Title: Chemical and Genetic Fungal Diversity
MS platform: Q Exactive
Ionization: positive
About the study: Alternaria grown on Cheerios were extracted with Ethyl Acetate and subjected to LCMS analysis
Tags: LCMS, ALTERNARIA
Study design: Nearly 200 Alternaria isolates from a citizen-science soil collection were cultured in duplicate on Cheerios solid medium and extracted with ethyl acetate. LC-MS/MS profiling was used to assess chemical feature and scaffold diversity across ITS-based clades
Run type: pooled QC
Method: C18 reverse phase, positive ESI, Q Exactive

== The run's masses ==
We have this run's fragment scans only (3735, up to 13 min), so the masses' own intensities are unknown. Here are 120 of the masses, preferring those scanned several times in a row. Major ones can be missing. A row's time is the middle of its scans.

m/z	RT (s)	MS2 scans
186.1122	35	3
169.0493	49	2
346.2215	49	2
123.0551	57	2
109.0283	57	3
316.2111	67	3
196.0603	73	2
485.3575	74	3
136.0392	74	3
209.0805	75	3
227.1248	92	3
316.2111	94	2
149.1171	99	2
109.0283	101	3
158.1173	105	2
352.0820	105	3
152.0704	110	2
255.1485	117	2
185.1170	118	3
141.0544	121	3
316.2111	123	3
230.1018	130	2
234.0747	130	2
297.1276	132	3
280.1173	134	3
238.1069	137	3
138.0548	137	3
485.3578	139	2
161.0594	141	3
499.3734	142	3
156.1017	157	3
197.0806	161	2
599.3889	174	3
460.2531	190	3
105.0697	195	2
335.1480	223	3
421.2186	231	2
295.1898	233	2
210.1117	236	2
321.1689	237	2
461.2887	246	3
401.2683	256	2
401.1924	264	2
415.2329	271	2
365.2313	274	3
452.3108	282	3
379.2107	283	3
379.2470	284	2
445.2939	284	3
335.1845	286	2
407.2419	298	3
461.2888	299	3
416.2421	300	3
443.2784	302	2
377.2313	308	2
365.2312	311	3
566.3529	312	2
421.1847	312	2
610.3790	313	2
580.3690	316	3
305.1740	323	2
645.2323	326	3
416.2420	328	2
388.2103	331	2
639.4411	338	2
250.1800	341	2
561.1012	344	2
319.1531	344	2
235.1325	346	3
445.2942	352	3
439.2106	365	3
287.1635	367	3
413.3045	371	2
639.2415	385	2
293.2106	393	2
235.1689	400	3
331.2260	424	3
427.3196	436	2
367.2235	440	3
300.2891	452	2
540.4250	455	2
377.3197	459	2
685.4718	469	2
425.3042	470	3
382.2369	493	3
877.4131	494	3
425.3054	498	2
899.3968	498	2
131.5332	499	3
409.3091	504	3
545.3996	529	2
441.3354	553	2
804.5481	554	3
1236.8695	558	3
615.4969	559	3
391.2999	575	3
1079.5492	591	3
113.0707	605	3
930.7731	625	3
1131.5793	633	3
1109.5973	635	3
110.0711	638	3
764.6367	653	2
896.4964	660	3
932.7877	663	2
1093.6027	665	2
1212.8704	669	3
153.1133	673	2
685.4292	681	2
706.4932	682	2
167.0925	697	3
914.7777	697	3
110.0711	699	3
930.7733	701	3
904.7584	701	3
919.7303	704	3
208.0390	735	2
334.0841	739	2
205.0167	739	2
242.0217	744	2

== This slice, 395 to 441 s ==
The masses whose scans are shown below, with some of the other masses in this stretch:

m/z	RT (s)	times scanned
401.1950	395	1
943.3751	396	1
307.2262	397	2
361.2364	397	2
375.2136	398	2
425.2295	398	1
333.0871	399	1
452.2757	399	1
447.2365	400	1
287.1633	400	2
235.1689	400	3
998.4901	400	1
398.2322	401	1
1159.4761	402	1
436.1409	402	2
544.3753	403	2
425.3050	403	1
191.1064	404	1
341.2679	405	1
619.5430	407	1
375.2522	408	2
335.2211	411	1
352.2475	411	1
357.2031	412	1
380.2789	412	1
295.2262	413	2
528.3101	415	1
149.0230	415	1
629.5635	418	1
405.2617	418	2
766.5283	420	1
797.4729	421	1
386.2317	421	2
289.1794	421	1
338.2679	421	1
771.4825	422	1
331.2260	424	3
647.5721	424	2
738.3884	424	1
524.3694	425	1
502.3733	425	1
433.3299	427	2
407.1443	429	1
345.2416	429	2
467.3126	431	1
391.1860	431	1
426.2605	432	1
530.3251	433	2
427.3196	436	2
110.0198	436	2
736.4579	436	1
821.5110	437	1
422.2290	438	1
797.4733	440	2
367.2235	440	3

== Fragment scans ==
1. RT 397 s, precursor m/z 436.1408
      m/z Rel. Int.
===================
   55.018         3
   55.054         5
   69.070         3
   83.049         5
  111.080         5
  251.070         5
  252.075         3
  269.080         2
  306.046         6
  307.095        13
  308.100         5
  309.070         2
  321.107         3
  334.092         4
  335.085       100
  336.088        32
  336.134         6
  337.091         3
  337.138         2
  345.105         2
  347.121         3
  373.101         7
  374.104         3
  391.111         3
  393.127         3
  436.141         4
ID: By mass alone: 111.080 C7H11O+, 83.049 C5H7O+.

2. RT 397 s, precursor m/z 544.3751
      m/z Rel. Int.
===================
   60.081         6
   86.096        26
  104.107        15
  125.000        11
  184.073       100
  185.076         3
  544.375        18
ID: Ion formula C29H55NO6P+; adduct and structure open. Estimated probability 0.97.
Peaks:
- 60.081 = C3H10N+
- 86.096 = C5H12N+
- 104.107 = C5H14NO+
- 125.000 = C2H6O4P+
- 184.073 = C5H15NO4P+
- 544.375 = C29H55NO6P+ precursor
Candidates for C29H55NO6P [M]+, with the chance of each:
- 0.11 CC1CC=CCCC=CCCCCCCCCCCCCC(OP(=O)(O)OCC[N+](C)(C)C)CC(=O)O1
- 0.89 other

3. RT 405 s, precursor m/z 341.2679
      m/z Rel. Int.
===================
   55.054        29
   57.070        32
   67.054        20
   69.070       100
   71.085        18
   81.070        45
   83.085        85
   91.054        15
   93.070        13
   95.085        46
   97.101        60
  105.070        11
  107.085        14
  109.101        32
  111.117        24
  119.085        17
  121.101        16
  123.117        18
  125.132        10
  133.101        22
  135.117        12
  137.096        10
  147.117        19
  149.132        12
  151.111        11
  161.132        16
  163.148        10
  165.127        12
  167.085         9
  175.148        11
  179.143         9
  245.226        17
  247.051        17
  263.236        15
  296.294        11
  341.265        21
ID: Ion formula C20H37O4+; adduct and structure open. Estimated probability 1.00.
Peaks:
- 55.054 = C4H7+
- 57.070 = C4H9+
- 67.054 = C5H7+
- 69.070 = C5H9+
- 71.085 = C5H11+
- 81.070 = C6H9+
- 83.085 = C6H11+
- 91.054 = C7H7+
- 93.070 = C7H9+
- 95.085 = C7H11+
- 97.101 = C7H13+
- 105.070 = C8H9+
- 107.085 = C8H11+
- 109.101 = C8H13+
- 111.117 = C8H15+
- 119.085 = C9H11+
- 121.101 = C9H13+
- 123.117 = C9H15+
- 125.132 = C9H17+
- 133.101 = C10H13+
- 135.117 = C10H15+
- 137.096 = C9H13O+
- 147.117 = C11H15+
- 149.132 = C11H17+ loss of C9H20O4
- 151.111 = C10H15O+ loss of C10H22O3
- 161.132 = C12H17+
- 163.148 = C12H19+ loss of C8H18O4
- 165.127 = C11H17O+ loss of C9H20O3
- 175.148 = C13H19+
- 179.143 = C12H19O+ loss of C8H18O3
- 245.226 = C18H29+
- 263.236 = C18H31O+ loss of C2H6O3
- 341.265 = C20H37O4+ precursor

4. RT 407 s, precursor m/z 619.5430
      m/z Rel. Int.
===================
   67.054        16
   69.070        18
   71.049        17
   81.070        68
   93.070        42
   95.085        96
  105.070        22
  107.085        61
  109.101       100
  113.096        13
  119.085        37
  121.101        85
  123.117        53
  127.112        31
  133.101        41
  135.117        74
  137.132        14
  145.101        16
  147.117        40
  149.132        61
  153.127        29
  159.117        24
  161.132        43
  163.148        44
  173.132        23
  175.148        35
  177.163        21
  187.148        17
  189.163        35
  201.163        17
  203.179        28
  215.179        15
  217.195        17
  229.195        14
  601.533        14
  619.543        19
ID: Precursor ion composition C43H71O2+; no structure assigned.
Peaks:
- 67.054 = C5H7+
- 69.070 = C5H9+
- 71.049 = C4H7O+
- 81.070 = C6H9+
- 93.070 = C7H9+
- 95.085 = C7H11+
- 105.070 = C8H9+
- 107.085 = C8H11+
- 109.101 = C8H13+
- 113.096 = C7H13O+
- 119.085 = C9H11+
- 121.101 = C9H13+
- 123.117 = C9H15+
- 127.112 = C8H15O+
- 133.101 = C10H13+
- 135.117 = C10H15+
- 137.132 = C10H17+
- 145.101 = C11H13+
- 147.117 = C11H15+
- 149.132 = C11H17+
- 153.127 = C10H17O+
- 159.117 = C12H15+
- 161.132 = C12H17+
- 163.148 = C12H19+
- 173.132 = C13H17+
- 175.148 = C13H19+
- 177.163 = C13H21+
- 187.148 = C14H19+
- 189.163 = C14H21+
- 201.163 = C15H21+
- 203.179 = C15H23+
- 215.179 = C16H23+
- 217.195 = C16H25+
- 229.195 = C17H25+
- 601.533 = C43H69O+ loss of H2O
- 619.543 = C43H71O2+ precursor

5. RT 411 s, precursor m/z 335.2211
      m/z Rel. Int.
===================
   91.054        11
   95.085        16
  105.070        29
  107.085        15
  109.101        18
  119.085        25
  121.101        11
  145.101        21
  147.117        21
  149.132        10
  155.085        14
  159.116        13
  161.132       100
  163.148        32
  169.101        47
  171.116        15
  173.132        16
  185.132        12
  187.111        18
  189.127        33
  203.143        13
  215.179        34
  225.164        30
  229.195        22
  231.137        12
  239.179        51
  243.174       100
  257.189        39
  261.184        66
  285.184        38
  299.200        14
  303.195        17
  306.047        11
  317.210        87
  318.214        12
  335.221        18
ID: Ion formula C20H31O4+; adduct and structure open. Estimated probability 1.00.
Peaks:
- 91.054 = C7H7+
- 95.085 = C7H11+
- 105.070 = C8H9+
- 107.085 = C8H11+
- 109.101 = C8H13+
- 119.085 = C9H11+
- 121.101 = C9H13+
- 145.101 = C11H13+ loss of C9H18O4
- 147.117 = C11H15+ loss of C9H16O4
- 149.132 = C11H17+ loss of C9H14O4
- 155.085 = C12H11+
- 159.116 = C12H15+ loss of C8H16O4
- 161.132 = C12H17+ loss of C8H14O4
- 163.148 = C12H19+ loss of C8H12O4
- 169.101 = C13H13+
- 171.116 = C13H15+ loss of C7H16O4
- 173.132 = C13H17+ loss of C7H14O4
- 185.132 = C14H17+ loss of C6H14O4
- 187.111 = C13H15O+ loss of C7H16O3
- 189.127 = C13H17O+ loss of C7H14O3
- 203.143 = C14H19O+ loss of C6H12O3
- 215.179 = C16H23+ loss of C4H8O4
- 225.164 = C17H21+
- 229.195 = C17H25+ loss of C3H6O4
- 231.137 = C15H19O2+ loss of C5H12O2
- 239.179 = C18H23+
- 243.174 = C17H23O+ loss of C3H8O3
- 257.189 = C18H25O+ loss of C2H6O3
- 261.184 = C17H25O2+ loss of C3H6O2
- 285.184 = C19H25O2+
- 299.200 = C20H27O2+ loss of 2 H2O
- 303.195 = C19H27O3+ loss of CH4O
- 317.210 = C20H29O3+ loss of H2O
- 335.221 = C20H31O4+ precursor

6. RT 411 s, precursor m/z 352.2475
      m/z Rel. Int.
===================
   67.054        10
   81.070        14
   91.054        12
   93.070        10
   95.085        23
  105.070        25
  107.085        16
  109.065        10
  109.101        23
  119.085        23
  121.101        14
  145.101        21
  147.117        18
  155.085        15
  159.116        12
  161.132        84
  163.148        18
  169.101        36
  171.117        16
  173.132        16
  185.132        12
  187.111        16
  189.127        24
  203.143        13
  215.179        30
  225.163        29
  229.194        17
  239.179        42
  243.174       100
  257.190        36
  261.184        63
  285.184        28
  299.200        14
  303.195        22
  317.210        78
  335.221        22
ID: Likely formula C20H30O4 ([M+NH4]+, ion C20H34NO4+). Estimated probability 0.98.
Peaks:
- 67.054 = C5H7+
- 81.070 = C6H9+
- 91.054 = C7H7+
- 93.070 = C7H9+
- 95.085 = C7H11+
- 105.070 = C8H9+
- 107.085 = C8H11+
- 109.065 = C7H9O+
- 109.101 = C8H13+
- 119.085 = C9H11+
- 121.101 = C9H13+
- 145.101 = C11H13+
- 147.117 = C11H15+
- 155.085 = C12H11+
- 159.116 = C12H15+ loss of C8H19NO4
- 161.132 = C12H17+ loss of C8H17NO4
- 163.148 = C12H19+ loss of C8H15NO4
- 169.101 = C13H13+
- 171.117 = C13H15+
- 173.132 = C13H17+ loss of C7H17NO4
- 185.132 = C14H17+
- 187.111 = C13H15O+
- 189.127 = C13H17O+ loss of C7H17NO3
- 203.143 = C14H19O+ loss of C6H15NO3
- 215.179 = C16H23+ loss of C4H11NO4
- 225.163 = C17H21+
- 229.194 = C17H25+ loss of C3H9NO4
- 239.179 = C18H23+
- 243.174 = C17H23O+
- 257.190 = C18H25O+
- 261.184 = C17H25O2+ loss of C3H9NO2
- 285.184 = C19H25O2+
- 299.200 = C20H27O2+ loss of 2 H2O + NH3
- 303.195 = C19H27O3+
- 317.210 = C20H29O3+ loss of H2O + NH3
- 335.221 = C20H31O4+ loss of NH3

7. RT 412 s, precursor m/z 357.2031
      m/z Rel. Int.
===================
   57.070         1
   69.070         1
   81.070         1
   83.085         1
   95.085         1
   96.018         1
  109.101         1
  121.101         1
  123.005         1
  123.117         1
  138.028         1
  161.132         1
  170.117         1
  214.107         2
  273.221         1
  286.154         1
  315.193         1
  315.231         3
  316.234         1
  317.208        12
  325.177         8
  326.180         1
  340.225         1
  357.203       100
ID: Comes out with scan 6, and the two masses fit one molecule, C20H30O4, as [M+NH4]+ there and [M+Na]+ here. So this ion is probably C20H30NaO4+.
Peaks:
- 57.070 = C4H9+
- 69.070 = C5H9+
- 81.070 = C6H9+
- 83.085 = C6H11+
- 95.085 = C7H11+
- 109.101 = C8H13+
- 121.101 = C9H13+
- 123.005 = C4H4NaO3+
- 123.117 = C9H15+
- 161.132 = C12H17+ loss of C8H13NaO4
- 273.221 = C19H29O+ loss of CHNaO3
- 315.193 = C18H28NaO3+ loss of C2H2O
- 325.177 = C19H26NaO3+ loss of CH4O
- 357.203 = C20H30NaO4+ precursor
Candidates for C20H30O4 [M+Na]+, with the chance of each:
- 0.08 COC1CC(=O)C2(CC(=O)OC2C=C(C)CCC=C(C)C)CC1C
- 0.04 COC(=O)C1C(=O)CC(=O)CC1(C)CCC=C(C)CCC=C(C)C
- 0.88 other

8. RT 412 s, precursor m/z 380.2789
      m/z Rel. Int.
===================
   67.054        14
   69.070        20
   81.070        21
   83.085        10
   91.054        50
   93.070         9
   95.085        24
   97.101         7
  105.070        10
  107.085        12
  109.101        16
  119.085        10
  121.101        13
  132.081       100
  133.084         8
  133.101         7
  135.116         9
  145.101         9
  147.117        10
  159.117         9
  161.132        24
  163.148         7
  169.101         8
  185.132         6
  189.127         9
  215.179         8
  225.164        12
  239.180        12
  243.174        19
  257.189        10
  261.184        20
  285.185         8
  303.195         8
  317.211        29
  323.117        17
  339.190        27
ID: Ion formula C22H38NO4+; adduct and structure open. Estimated probability 0.96.
Peaks:
- 67.054 = C5H7+
- 69.070 = C5H9+
- 81.070 = C6H9+
- 83.085 = C6H11+
- 91.054 = C7H7+
- 93.070 = C7H9+
- 95.085 = C7H11+
- 97.101 = C7H13+
- 105.070 = C8H9+
- 107.085 = C8H11+
- 109.101 = C8H13+
- 119.085 = C9H11+
- 121.101 = C9H13+
- 133.101 = C10H13+
- 135.116 = C10H15+
- 145.101 = C11H13+
- 147.117 = C11H15+
- 159.117 = C12H15+
- 161.132 = C12H17+
- 163.148 = C12H19+
- 169.101 = C13H13+
- 185.132 = C14H17+
- 189.127 = C13H17O+ loss of C9H21NO3
- 215.179 = C16H23+ loss of C6H15NO4
- 261.184 = C17H25O2+ loss of C5H13NO2
- 285.185 = C19H25O2+
- 303.195 = C19H27O3+
- 317.211 = C20H29O3+

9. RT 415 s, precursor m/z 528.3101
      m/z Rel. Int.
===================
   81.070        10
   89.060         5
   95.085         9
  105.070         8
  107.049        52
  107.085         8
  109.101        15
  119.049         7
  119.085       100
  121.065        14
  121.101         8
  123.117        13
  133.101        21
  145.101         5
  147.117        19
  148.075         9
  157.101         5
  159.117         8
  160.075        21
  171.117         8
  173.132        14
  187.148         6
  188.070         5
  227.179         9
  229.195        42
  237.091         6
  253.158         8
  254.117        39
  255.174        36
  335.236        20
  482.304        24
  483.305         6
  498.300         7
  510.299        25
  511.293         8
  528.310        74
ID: Ion formula C34H42NO4+; adduct and structure open. Estimated probability 0.99.
Peaks:
- 81.070 = C6H9+
- 95.085 = C7H11+
- 105.070 = C8H9+
- 107.049 = C7H7O+
- 107.085 = C8H11+
- 109.101 = C8H13+
- 119.049 = C8H7O+
- 119.085 = C9H11+
- 121.065 = C8H9O+
- 121.101 = C9H13+
- 123.117 = C9H15+
- 133.101 = C10H13+
- 145.101 = C11H13+
- 147.117 = C11H15+
- 148.075 = C9H10NO+
- 157.101 = C12H13+
- 159.117 = C12H15+
- 160.075 = C10H10NO+
- 171.117 = C13H15+
- 173.132 = C13H17+
- 187.148 = C14H19+
- 188.070 = C11H10NO2+
- 227.179 = C17H23+
- 229.195 = C17H25+
- 237.091 = C16H13O2+
- 253.158 = C18H21O+
- 254.117 = C16H16NO2+
- 255.174 = C18H23O+
- 335.236 = C24H31O+ loss of C10H11NO3
- 482.304 = C33H40NO2+ loss of CH2O2
- 498.300 = C33H40NO3+ loss of CH2O
- 510.299 = C34H40NO3+ loss of H2O
- 528.310 = C34H42NO4+ precursor

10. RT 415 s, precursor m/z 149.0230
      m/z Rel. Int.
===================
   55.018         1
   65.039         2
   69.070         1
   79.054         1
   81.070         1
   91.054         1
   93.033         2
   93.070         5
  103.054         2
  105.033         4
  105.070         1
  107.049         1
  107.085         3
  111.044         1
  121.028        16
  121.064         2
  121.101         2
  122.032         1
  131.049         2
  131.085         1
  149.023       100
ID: Ion formula C8H5O3+; adduct and structure open. Estimated probability 1.00.
Peaks:
- 65.039 = C5H5+ loss of C3O3
- 93.033 = C6H5O+ loss of C2O2
- 105.033 = C7H5O+ loss of CO2
- 121.028 = C7H5O2+ loss of CO
- 149.023 = C8H5O3+ precursor

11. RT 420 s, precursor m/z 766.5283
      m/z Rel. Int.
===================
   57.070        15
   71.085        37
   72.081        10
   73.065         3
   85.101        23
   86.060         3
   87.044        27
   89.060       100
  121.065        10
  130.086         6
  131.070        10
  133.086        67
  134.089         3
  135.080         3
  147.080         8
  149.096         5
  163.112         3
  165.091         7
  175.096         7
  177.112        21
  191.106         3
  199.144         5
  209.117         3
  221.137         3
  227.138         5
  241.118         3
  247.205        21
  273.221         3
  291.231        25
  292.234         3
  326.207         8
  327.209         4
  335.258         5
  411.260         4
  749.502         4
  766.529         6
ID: Tentatively CCCCCCCCCc1ccc(OCCOCCOCCOCCOCCOCCOCCOCCOCCOCCOCCOCCO)cc1 or a related isomer (C39H72O13, [M+NH4]+). Estimated probability 0.52.
Peaks:
- 57.070 = C4H9+
- 71.085 = C5H11+
- 85.101 = C6H13+
- 87.044 = C4H7O2+
- 89.060 = C4H9O2+
- 121.065 = C8H9O+
- 131.070 = C6H11O3+
- 133.086 = C6H13O3+
- 147.080 = C10H11O+
- 149.096 = C10H13O+
- 165.091 = C10H13O2+
- 175.096 = C8H15O4+
- 177.112 = C8H17O4+
- 247.205 = C17H27O+
- 291.231 = C19H31O2+
- 335.258 = C21H35O3+
- 749.502 = C39H73O13+ loss of NH3
- 766.529 = C39H76NO13+ precursor
Candidates for C39H72O13 [M+NH4]+, with the chance of each:
- 0.33 CCCCCCCCCc1ccc(OCCOCCOCCOCCOCCOCCOCCOCCOCCOCCOCCOCCO)cc1
- 0.04 CCCCCCC(C)(C)c1ccc(OCCOCCOCCOCCOCCOCCOCCOCCOCCOCCOCCOCCO)cc1
- 0.63 other

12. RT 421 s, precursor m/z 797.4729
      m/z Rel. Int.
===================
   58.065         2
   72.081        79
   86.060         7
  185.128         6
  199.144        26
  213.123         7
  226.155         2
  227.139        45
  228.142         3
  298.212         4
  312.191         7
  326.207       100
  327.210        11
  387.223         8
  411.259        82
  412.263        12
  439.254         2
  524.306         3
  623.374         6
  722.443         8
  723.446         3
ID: By mass alone: 86.060 C4H8NO+, 72.081 C4H10N+.

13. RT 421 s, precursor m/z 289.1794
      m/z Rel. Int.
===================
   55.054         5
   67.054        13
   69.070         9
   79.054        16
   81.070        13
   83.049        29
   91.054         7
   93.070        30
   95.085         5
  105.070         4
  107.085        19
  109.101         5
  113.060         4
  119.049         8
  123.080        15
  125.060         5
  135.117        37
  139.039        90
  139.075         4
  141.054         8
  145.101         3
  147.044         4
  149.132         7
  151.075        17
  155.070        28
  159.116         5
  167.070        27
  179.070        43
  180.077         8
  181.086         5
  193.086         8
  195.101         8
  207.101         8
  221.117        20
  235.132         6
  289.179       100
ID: Ion formula C18H25O3+; adduct and structure open. Estimated probability 1.00.
Peaks:
- 55.054 = C4H7+
- 67.054 = C5H7+
- 69.070 = C5H9+
- 79.054 = C6H7+
- 81.070 = C6H9+
- 83.049 = C5H7O+
- 91.054 = C7H7+ loss of C11H18O3
- 93.070 = C7H9+ loss of C11H16O3
- 95.085 = C7H11+ loss of C11H14O3
- 105.070 = C8H9+ loss of C10H16O3
- 107.085 = C8H11+ loss of C10H14O3
- 109.101 = C8H13+ loss of C10H12O3
- 113.060 = C6H9O2+ loss of C12H16O
- 119.049 = C8H7O+ loss of C10H18O2
- 123.080 = C8H11O+ loss of C10H14O2
- 125.060 = C7H9O2+ loss of C11H16O
- 135.117 = C10H15+ loss of C8H10O3
- 139.039 = C7H7O3+ loss of C11H18
- 139.075 = C8H11O2+ loss of C10H14O
- 141.054 = C7H9O3+ loss of C11H16
- 147.044 = C9H7O2+ loss of C9H18O
- 149.132 = C11H17+ loss of C7H8O3
- 151.075 = C9H11O2+ loss of C9H14O
- 155.070 = C8H11O3+ loss of C10H14
- 159.116 = C12H15+ loss of C6H10O3
- 167.070 = C9H11O3+ loss of C9H14
- 179.070 = C10H11O3+ loss of C8H14
- 181.086 = C10H13O3+ loss of C8H12
- 193.086 = C11H13O3+ loss of C7H12
- 195.101 = C11H15O3+ loss of C7H10
- 207.101 = C12H15O3+ loss of C6H10
- 221.117 = C13H17O3+ loss of C5H8
- 235.132 = C14H19O3+ loss of C4H6
- 289.179 = C18H25O3+ precursor

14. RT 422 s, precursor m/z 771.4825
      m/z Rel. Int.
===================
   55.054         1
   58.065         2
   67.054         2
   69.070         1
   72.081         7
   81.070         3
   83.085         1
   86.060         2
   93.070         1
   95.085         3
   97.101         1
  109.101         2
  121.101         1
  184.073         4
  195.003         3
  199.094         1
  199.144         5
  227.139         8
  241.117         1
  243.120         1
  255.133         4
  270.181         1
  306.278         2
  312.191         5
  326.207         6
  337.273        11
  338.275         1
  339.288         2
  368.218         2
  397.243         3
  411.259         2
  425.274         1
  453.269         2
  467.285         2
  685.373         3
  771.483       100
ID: Elutes with scan 11, and the two masses fit one molecule, C39H72O13, as [M+NH4]+ there and [M+Na]+ here. Going by this scan only: By mass alone: 121.101 C9H13+, 109.101 C8H13+, 97.101 C7H13+, 95.085 C7H11+, 93.070 C7H9+, 86.060 C4H8NO+, 83.085 C6H11+, 81.070 C6H9+, 72.081 C4H10N+, 69.070 C5H9+, 67.054 C5H7+, 58.065 C3H8N+, 55.054 C4H7+.

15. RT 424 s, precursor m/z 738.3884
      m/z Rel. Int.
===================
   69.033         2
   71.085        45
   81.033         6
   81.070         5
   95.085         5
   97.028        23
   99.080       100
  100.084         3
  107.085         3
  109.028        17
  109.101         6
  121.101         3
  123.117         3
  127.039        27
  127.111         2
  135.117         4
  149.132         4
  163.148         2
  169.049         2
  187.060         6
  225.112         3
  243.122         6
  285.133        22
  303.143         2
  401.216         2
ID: Likely formula C34H56O16 ([M+NH4]+, ion C34H60NO16+). Estimated probability 0.97. Class: Saccharolipids.
Peaks:
- 71.085 = C5H11+
- 81.033 = C5H5O+
- 81.070 = C6H9+
- 95.085 = C7H11+
- 97.028 = C5H5O2+
- 99.080 = C6H11O+
- 109.028 = C6H5O2+
- 109.101 = C8H13+
- 127.039 = C6H7O3+
- 187.060 = C8H11O5+
- 243.122 = C12H19O5+
- 285.133 = C14H21O6+

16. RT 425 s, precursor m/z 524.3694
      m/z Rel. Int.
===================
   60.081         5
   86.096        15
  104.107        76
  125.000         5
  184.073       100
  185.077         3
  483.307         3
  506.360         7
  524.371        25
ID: Level 3: LPC 18:0 | C26H54NO7P | [M+H]+.
Peaks:
- 60.081 = C3H10N+
- 86.096 = C5H12N+
- 104.107 = C5H14NO+
- 125.000 = C2H6O4P+
- 184.073 = C5H15NO4P+
- 506.360 = C26H53NO6P+ loss of H2O
- 524.371 = C26H55NO7P+ precursor

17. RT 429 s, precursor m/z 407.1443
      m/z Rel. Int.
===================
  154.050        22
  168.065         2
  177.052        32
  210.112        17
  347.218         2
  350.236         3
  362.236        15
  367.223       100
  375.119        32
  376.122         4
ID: Mass differences fit CH4O to 375.119. By mass alone: 154.050 C7H8NO3+.

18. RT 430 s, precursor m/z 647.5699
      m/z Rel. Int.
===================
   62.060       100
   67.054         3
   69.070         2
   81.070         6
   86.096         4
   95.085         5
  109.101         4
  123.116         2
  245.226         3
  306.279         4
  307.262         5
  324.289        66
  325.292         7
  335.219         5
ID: Ion formula C40H75N2O4+; adduct and structure open. Estimated probability 0.94.
Peaks:
- 62.060 = C2H8NO+
- 81.070 = C6H9+
- 86.096 = C5H12N+
- 95.085 = C7H11+
- 306.279 = C20H36NO+
- 307.262 = C20H35O2+
- 324.289 = C20H38NO2+

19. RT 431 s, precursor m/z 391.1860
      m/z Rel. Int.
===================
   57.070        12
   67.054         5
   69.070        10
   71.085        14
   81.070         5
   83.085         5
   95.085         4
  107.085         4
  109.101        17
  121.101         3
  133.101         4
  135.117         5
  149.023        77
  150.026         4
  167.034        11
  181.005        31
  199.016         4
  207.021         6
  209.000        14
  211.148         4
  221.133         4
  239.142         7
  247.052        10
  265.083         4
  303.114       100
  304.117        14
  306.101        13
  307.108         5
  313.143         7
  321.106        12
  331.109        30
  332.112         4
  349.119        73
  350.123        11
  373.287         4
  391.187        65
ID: By mass alone: 109.101 C8H13+, 81.070 C6H9+, 71.085 C5H11+, 69.070 C5H9+, 57.070 C4H9+.

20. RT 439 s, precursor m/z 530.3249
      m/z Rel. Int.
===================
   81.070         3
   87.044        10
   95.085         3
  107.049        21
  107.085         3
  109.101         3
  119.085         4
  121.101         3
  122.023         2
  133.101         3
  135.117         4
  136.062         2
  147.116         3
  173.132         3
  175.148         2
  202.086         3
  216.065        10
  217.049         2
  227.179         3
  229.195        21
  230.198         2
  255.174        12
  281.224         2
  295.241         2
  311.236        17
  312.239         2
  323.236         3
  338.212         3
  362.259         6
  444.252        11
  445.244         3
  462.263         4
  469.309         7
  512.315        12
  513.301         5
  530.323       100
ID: Likely formula C34H43NO4 ([M+H]+, ion C34H44NO4+). Estimated probability 0.96.
Peaks:
- 81.070 = C6H9+
- 87.044 = C4H7O2+
- 95.085 = C7H11+
- 107.049 = C7H7O+
- 107.085 = C8H11+
- 109.101 = C8H13+
- 119.085 = C9H11+
- 121.101 = C9H13+
- 122.023 = C6H4NO2+
- 133.101 = C10H13+
- 135.117 = C10H15+
- 147.116 = C11H15+
- 173.132 = C13H17+
- 175.148 = C13H19+
- 202.086 = C12H12NO2+
- 216.065 = C12H10NO3+
- 217.049 = C12H9O4+
- 227.179 = C17H23+
- 229.195 = C17H25+
- 255.174 = C18H23O+
- 295.241 = C22H31+
- 311.236 = C22H31O+
- 323.236 = C23H31O+
- 338.212 = C22H28NO2+ loss of C12H16O2
- 362.259 = C26H34O+•
- 444.252 = C29H34NO3+ loss of C5H10O
- 462.263 = C29H36NO4+ loss of C5H8
- 469.309 = C33H41O2+ loss of CH3NO2
- 512.315 = C34H42NO3+ loss of H2O
- 530.323 = C34H44NO4+ precursor

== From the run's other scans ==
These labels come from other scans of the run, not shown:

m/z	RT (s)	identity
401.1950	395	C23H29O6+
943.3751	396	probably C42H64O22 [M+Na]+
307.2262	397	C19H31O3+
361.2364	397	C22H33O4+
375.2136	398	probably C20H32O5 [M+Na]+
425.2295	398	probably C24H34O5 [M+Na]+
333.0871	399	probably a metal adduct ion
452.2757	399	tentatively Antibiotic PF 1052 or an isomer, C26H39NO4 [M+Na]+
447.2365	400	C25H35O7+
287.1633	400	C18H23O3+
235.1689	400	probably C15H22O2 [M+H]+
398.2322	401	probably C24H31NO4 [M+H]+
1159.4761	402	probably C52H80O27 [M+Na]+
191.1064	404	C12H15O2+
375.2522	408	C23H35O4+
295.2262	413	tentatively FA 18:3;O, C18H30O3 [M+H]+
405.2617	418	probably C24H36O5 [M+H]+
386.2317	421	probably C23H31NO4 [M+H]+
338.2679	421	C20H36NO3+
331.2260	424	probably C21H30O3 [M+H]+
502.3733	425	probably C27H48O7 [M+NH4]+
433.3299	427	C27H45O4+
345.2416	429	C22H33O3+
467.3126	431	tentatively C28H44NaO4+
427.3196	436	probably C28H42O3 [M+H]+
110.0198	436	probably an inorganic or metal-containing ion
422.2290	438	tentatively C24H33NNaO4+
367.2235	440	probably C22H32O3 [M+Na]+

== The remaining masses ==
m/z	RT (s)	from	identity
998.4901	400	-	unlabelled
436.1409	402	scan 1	unlabelled
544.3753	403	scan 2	C29H55NO6P+
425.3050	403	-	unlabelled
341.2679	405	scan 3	C20H37O4+
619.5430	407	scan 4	C43H71O2+
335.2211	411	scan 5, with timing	probably [M+H]+ of the molecule that gives 352.2475 (C20H30O4)
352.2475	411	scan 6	probably C20H30O4 [M+NH4]+
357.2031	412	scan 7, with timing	probably [M+Na]+ of the molecule that gives 352.2475 (C20H30O4)
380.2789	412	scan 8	C22H38NO4+
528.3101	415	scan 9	C34H42NO4+
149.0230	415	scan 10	C8H5O3+
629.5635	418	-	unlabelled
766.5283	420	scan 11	tentatively CCCCCCCCCc1ccc(OCCOCCOCCOCCOCCOCCOCCOCCOCCOCCOCCOCCO)cc1 or an isomer, C39H72O13 [M+NH4]+, usually a lab contaminant
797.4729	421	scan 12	unlabelled
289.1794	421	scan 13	C18H25O3+
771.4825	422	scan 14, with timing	probably [M+Na]+ of the molecule that gives 766.5283 (C39H72O13), usually a lab contaminant
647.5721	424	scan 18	C40H75N2O4+
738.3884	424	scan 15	probably C34H56O16 [M+NH4]+
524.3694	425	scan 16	LPC 18:0, C26H54NO7P [M+H]+
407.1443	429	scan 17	unlabelled
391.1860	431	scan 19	unlabelled
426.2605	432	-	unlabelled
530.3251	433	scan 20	probably C34H43NO4 [M+H]+
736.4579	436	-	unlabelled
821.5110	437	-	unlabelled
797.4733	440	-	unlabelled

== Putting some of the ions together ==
- At 411 s, 3 masses probably come from one molecule, C20H30O4: 352.2475 [M+NH4]+, 335.2211 [M+H]+ and 357.2031 [M+Na]+.
- At 420 s, 2 masses probably come from one molecule, tentatively CCCCCCCCCc1ccc(OCCOCCOCCOCCOCCOCCOCCOCCOCCOCCOCCOCCO)cc1 or an isomer (C39H72O13), usually a lab contaminant: 766.5283 [M+NH4]+ and 771.4825 [M+Na]+.